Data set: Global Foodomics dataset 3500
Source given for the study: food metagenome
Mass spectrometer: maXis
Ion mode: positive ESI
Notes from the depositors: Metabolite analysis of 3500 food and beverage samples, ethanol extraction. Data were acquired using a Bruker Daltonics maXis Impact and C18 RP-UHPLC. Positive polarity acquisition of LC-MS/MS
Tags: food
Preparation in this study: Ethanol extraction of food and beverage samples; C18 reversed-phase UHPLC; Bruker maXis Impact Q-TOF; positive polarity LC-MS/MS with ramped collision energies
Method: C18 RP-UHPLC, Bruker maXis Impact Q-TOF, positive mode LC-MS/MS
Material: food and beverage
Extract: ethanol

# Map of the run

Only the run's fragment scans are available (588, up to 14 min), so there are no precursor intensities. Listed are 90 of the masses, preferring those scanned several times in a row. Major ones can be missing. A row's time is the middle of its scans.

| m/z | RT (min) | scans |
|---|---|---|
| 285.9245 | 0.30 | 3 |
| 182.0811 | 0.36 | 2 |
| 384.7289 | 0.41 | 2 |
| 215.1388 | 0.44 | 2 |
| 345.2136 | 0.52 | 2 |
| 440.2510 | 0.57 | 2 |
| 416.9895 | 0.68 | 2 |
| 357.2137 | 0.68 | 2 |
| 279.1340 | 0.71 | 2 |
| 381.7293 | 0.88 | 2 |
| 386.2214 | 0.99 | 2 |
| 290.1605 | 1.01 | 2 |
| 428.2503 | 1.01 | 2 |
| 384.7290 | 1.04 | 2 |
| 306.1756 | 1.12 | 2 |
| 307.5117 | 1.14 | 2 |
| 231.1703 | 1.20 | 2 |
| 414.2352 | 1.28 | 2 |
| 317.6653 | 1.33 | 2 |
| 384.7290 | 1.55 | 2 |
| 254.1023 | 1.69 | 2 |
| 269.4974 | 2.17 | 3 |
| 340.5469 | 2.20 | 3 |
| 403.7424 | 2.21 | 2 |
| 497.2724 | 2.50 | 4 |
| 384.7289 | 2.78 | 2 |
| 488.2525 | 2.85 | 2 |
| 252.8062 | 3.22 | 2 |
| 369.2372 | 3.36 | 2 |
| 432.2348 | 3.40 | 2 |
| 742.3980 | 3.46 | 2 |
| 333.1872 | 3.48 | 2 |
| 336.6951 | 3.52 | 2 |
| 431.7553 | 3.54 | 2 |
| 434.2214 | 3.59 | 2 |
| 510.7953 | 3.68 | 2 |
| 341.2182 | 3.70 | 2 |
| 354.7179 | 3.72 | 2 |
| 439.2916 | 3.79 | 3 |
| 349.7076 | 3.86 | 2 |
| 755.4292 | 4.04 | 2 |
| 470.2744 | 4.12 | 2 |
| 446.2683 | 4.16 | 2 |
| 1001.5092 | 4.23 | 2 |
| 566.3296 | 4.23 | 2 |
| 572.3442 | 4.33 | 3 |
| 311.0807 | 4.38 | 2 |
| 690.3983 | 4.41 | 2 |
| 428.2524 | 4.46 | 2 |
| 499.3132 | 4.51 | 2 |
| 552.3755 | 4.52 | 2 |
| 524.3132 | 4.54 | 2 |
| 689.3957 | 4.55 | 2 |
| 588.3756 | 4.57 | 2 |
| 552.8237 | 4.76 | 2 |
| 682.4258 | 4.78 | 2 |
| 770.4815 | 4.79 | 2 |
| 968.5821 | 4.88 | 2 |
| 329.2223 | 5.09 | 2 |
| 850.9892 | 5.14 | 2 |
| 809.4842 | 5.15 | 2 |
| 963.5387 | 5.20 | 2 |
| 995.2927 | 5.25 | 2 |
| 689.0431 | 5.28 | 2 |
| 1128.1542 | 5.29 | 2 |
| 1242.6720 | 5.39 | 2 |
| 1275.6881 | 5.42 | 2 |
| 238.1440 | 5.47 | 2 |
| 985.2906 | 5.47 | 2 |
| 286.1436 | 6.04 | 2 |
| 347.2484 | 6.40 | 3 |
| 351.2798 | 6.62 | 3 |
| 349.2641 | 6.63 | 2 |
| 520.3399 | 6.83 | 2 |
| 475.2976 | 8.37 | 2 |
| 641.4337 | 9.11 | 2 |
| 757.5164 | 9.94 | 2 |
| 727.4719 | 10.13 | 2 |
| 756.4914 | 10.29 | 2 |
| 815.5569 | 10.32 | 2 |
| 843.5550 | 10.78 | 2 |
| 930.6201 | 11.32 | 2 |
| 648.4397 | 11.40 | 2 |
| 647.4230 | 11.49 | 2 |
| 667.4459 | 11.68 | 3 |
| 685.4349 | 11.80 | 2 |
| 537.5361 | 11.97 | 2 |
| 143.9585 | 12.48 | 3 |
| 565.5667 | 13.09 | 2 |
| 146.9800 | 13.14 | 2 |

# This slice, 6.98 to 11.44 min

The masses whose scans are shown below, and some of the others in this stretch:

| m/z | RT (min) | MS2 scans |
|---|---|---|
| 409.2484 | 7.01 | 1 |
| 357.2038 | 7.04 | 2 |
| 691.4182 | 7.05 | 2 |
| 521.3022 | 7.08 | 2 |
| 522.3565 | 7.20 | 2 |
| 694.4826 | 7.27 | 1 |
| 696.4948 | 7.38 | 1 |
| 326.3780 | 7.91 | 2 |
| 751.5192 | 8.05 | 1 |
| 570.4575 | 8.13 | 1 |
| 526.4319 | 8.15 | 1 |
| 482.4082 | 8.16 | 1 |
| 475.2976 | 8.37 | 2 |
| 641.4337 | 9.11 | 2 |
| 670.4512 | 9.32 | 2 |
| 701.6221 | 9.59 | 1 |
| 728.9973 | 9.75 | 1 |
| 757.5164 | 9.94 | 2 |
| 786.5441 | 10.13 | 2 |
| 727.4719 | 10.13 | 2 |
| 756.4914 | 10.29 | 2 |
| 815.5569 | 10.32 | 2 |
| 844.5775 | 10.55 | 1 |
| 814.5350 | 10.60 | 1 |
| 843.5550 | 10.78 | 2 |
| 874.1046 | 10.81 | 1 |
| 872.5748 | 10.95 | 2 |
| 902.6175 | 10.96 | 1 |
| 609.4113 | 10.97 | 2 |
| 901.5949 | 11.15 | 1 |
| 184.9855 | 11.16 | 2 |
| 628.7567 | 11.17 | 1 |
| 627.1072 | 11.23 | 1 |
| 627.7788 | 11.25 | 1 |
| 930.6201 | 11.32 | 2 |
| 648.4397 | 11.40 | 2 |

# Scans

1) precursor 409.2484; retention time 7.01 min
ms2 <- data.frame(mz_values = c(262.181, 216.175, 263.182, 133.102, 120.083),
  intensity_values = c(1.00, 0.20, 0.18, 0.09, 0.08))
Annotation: Composition C25H33N2O3+; not identified further.
Peak formulas, by exact mass: 216.175 C15H22N+ | 262.181 C16H24NO2+

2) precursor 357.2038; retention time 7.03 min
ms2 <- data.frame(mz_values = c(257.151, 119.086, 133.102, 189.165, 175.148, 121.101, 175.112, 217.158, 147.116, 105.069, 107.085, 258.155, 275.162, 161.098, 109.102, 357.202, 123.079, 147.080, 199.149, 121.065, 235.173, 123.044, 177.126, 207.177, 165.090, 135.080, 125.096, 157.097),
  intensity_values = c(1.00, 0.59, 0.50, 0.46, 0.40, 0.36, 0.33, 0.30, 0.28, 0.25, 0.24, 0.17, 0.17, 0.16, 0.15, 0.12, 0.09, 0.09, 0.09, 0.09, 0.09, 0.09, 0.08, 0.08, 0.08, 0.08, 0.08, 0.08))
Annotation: Ion C20H30NaO4+, likely [M+Na]+ of C20H30O4; structure open.
Ranked candidates for C20H30O4 [M+Na]+: Crispanone, CC=C(C)C(=O)OC1C=C(C)CCC2(O)C(C(C)C)CC(=O)C12C (0.18) | Lapidine, CC=C(C)C(=O)OC1CC(C)=CC(=O)C2(C)CCC(O)(C(C)C)C12 (0.09) | not listed (0.73)
Peak formulas, by exact mass: 107.085 C8H11+ | 109.102 C8H13+ | 119.086 C9H11+ | 121.065 C8H9O+ | 121.101 C9H13+ | 123.044 C7H7O2+ | 123.079 C6H12NaO+ | 125.096 C8H13O+ | 133.102 C10H13+ | 135.080 C9H11O+ | 147.080 C10H11O+ | 147.116 C11H15+ | 165.090 C10H13O2+ | 175.112 C12H15O+ | 175.148 C13H19+ | 177.126 C10H18NaO+ | 189.165 C14H21+ | 217.158 C15H21O+ | 257.151 C15H22NaO2+ | 275.162 C15H24NaO3+ (C5H6O lost) | 357.202 C20H30NaO4+ (precursor)

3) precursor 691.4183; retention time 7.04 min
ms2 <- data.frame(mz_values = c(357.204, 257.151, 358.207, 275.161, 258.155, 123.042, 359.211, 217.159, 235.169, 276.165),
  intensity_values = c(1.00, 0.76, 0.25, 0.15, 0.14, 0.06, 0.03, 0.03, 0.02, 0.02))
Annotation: Elutes with scan 2, and together they fit one molecule, C20H30O4, as [M+Na]+ there and [2M+Na]+ here. So this ion is probably C40H60NaO8+.
Peak formulas, by exact mass: 123.042 C5H8NaO2+ | 257.151 C15H22NaO2+ | 275.161 C15H24NaO3+ | 357.204 C20H30NaO4+

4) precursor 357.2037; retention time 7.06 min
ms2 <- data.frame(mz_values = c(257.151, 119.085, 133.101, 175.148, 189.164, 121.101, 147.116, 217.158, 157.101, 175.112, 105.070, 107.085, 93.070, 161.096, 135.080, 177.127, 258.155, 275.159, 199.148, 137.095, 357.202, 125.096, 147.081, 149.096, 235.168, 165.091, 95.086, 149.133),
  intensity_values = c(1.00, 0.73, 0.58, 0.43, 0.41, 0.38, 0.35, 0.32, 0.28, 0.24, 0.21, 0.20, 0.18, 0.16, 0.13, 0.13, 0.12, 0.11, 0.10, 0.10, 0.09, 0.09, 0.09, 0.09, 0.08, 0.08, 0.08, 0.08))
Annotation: Ion C20H30NaO4+, likely [M+Na]+ of C20H30O4; structure open.
Ranked candidates for C20H30O4 [M+Na]+: Crispanone, CC=C(C)C(=O)OC1C=C(C)CCC2(O)C(C(C)C)CC(=O)C12C (0.18) | Lapidine, CC=C(C)C(=O)OC1CC(C)=CC(=O)C2(C)CCC(O)(C(C)C)C12 (0.09) | not listed (0.73)
Peak formulas, by exact mass: 93.070 C7H9+ | 95.086 C7H11+ | 105.070 C8H9+ | 107.085 C8H11+ | 119.085 C9H11+ | 121.101 C9H13+ | 125.096 C8H13O+ | 133.101 C10H13+ | 135.080 C9H11O+ | 137.095 C9H13O+ | 147.081 C10H11O+ | 147.116 C11H15+ | 149.096 C10H13O+ | 149.133 C11H17+ | 157.101 C12H13+ | 161.096 C11H13O+ | 165.091 C10H13O2+ | 175.112 C12H15O+ | 175.148 C13H19+ | 177.127 C12H17O+ | 189.164 C14H21+ | 199.148 C15H19+ | 217.158 C15H21O+ | 235.168 C13H24NaO2+ | 257.151 C15H22NaO2+ | 357.202 C20H30NaO4+ (precursor)

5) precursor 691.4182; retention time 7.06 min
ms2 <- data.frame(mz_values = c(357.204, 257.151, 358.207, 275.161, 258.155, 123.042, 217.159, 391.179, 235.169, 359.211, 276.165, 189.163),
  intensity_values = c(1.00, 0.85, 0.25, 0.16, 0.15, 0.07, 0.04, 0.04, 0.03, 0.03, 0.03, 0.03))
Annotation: Elutes with scan 2, and together they fit one molecule, C20H30O4, as [M+Na]+ there and [2M+Na]+ here. That would make the ion C40H60NaO8+.
Peak formulas, by exact mass: 123.042 C5H8NaO2+ | 217.159 C15H21O+ | 257.151 C15H22NaO2+ | 275.161 C15H24NaO3+ | 357.204 C20H30NaO4+

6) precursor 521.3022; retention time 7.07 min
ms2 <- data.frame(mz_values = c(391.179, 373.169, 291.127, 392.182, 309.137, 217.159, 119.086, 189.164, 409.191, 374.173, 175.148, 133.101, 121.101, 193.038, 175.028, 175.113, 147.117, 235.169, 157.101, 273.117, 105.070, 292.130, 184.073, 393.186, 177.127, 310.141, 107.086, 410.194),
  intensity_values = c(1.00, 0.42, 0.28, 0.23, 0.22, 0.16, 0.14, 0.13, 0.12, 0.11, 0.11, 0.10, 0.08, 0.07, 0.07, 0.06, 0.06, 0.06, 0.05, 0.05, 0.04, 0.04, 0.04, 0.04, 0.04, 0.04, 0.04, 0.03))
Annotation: Small ions: 157.101 C12H13+, 147.117 C11H15+, 133.101 C10H13+, 121.101 C9H13+, 119.086 C9H11+.

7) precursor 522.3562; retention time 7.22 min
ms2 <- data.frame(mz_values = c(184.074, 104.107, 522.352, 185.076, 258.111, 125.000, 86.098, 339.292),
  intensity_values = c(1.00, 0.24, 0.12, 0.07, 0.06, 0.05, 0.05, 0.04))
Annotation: [M+H]+ of LPC 18:1, C26H52NO7P (rule-based lipid annotation).
Peak formulas, by exact mass: 104.107 C5H14NO+ | 125.000 C2H6O4P+ | 184.074 C5H15NO4P+ | 522.352 C26H53NO7P+ (precursor)

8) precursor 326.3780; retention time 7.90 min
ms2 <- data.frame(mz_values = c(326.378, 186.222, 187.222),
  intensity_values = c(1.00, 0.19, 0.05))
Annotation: [M]+ of C22H48N: Didecyl-dimethylammonium, CCCCCCCCCC[N+](C)(C)CCCCCCCCCC, or an isomer much like it. Class: Organonitrogen compounds.
Peak formulas, by exact mass: 186.222 C12H28N+ | 326.378 C22H48N+ (precursor)

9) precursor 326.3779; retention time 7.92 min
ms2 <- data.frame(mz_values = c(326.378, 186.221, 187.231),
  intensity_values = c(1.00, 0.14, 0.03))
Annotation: [M]+ of C22H48N: Didecyl-dimethylammonium, CCCCCCCCCC[N+](C)(C)CCCCCCCCCC, or an isomer much like it. Class: Organonitrogen compounds.
Peak formulas, by exact mass: 186.221 C12H28N+ | 326.378 C22H48N+ (precursor)

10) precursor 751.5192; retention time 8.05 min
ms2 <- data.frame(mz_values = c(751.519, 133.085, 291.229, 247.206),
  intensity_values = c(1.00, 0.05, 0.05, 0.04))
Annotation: Best ion formula, uncertain: C37H76NaO13+. Class: Organooxygen compounds. Another ion of the same compound would help confirm this.
Peak formulas, by exact mass: 133.085 C6H13O3+ | 247.206 C17H27O+ | 751.519 C37H76NaO13+ (precursor)

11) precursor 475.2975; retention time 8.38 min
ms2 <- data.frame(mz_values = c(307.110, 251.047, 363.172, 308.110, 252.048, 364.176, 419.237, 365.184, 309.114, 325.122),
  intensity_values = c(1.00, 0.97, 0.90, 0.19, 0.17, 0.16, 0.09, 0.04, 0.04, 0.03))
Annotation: Ion C28H44O4P+, likely [M+H]+ of C28H43O4P; structure open. Class: Organic phosphoric acids and derivatives.
Peak formulas, by exact mass: 251.047 C12H12O4P+ | 307.110 C16H20O4P+ | 363.172 C20H28O4P+

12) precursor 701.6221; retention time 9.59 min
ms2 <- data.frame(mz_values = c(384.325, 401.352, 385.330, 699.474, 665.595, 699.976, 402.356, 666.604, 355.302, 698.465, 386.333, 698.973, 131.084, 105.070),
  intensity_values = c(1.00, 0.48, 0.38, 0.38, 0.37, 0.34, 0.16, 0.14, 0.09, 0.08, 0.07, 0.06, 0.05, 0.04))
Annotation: Best ion formula, uncertain: C44H81N2O4+.

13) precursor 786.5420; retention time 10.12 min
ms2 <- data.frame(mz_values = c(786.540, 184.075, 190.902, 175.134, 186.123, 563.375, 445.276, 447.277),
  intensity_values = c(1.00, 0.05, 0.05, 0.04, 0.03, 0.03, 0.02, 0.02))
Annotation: Best ion formula, uncertain: C46H77NO7P+. A better scan would help confirm this.

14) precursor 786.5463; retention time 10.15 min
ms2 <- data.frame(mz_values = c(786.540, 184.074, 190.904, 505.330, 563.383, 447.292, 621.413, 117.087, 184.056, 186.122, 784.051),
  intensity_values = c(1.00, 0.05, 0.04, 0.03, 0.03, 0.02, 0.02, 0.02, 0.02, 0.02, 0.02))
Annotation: Best ion formula, uncertain: C43H79NO9P+. What was isolated is the M+2 isotope of that ion.

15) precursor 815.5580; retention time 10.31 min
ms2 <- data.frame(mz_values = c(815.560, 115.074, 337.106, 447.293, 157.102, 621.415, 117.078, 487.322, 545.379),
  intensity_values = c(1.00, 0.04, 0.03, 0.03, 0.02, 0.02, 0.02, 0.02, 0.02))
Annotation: Best ion formula, uncertain: C48H80O8P+. Another ion of the same compound would help confirm this.

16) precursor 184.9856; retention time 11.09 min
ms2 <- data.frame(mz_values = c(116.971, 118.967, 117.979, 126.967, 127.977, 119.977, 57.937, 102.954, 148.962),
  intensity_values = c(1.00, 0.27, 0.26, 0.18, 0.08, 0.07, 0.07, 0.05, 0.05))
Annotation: Reads as inorganic or metal-containing ion.

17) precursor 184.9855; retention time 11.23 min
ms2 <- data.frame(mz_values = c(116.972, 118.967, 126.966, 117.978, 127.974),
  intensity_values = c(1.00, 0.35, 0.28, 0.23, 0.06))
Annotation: Reads as inorganic or metal-containing ion.

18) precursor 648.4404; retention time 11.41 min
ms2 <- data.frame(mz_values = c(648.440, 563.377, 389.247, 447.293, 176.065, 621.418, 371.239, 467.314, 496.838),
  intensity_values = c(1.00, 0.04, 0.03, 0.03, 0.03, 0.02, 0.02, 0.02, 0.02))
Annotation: Best ion formula, uncertain: C39H63NNaO3S+. A better scan would help confirm this.
Peak formulas, by exact mass: 176.065 C11H12S+• | 447.293 C27H43O3S+ | 563.377 C34H54NNaO2S+• | 621.418 C37H60NNaO3S+• | 648.440 C39H63NNaO3S+ (precursor)

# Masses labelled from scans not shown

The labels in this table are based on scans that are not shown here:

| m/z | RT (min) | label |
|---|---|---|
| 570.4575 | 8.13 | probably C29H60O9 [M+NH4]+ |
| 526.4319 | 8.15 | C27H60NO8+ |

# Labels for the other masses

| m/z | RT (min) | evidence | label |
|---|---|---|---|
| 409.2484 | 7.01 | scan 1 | C25H33N2O3+ |
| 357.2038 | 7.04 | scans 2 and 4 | probably C20H30O4 [M+Na]+ |
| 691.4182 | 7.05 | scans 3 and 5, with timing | probably [2M+Na]+ of the molecule that gives 357.2038 (C20H30O4) |
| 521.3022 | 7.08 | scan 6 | unlabelled |
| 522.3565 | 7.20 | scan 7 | LPC 18:1, C26H52NO7P [M+H]+ |
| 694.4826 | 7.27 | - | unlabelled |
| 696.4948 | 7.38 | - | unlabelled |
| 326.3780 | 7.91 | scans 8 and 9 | Didecyl-dimethylammonium or an isomer, C22H48N [M]+, usually a lab contaminant |
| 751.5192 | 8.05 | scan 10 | tentatively C37H76NaO13+ |
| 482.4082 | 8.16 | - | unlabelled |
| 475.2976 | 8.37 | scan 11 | probably C28H43O4P [M+H]+ |
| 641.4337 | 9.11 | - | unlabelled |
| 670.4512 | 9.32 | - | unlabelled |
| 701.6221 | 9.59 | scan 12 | tentatively C44H81N2O4+ |
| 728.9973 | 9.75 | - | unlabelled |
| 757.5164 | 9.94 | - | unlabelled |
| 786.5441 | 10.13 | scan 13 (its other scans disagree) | tentatively C46H77NO7P+ |
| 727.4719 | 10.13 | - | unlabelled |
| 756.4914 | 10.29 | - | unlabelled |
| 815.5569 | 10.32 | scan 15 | tentatively C48H80O8P+ |
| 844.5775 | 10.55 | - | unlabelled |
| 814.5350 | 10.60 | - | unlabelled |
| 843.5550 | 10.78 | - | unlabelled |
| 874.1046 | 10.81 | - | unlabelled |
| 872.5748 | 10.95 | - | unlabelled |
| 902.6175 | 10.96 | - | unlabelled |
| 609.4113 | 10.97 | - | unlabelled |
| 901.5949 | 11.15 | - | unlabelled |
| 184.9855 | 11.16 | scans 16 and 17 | probably an inorganic or metal-containing ion |
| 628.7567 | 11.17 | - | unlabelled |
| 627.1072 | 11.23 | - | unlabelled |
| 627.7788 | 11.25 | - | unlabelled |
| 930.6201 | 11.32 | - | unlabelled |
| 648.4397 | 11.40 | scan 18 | tentatively C39H63NNaO3S+ |

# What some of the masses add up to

- At 7.04 min, 2 masses probably come from one molecule, C20H30O4: 357.2038 [M+Na]+ and 691.4182 [2M+Na]+.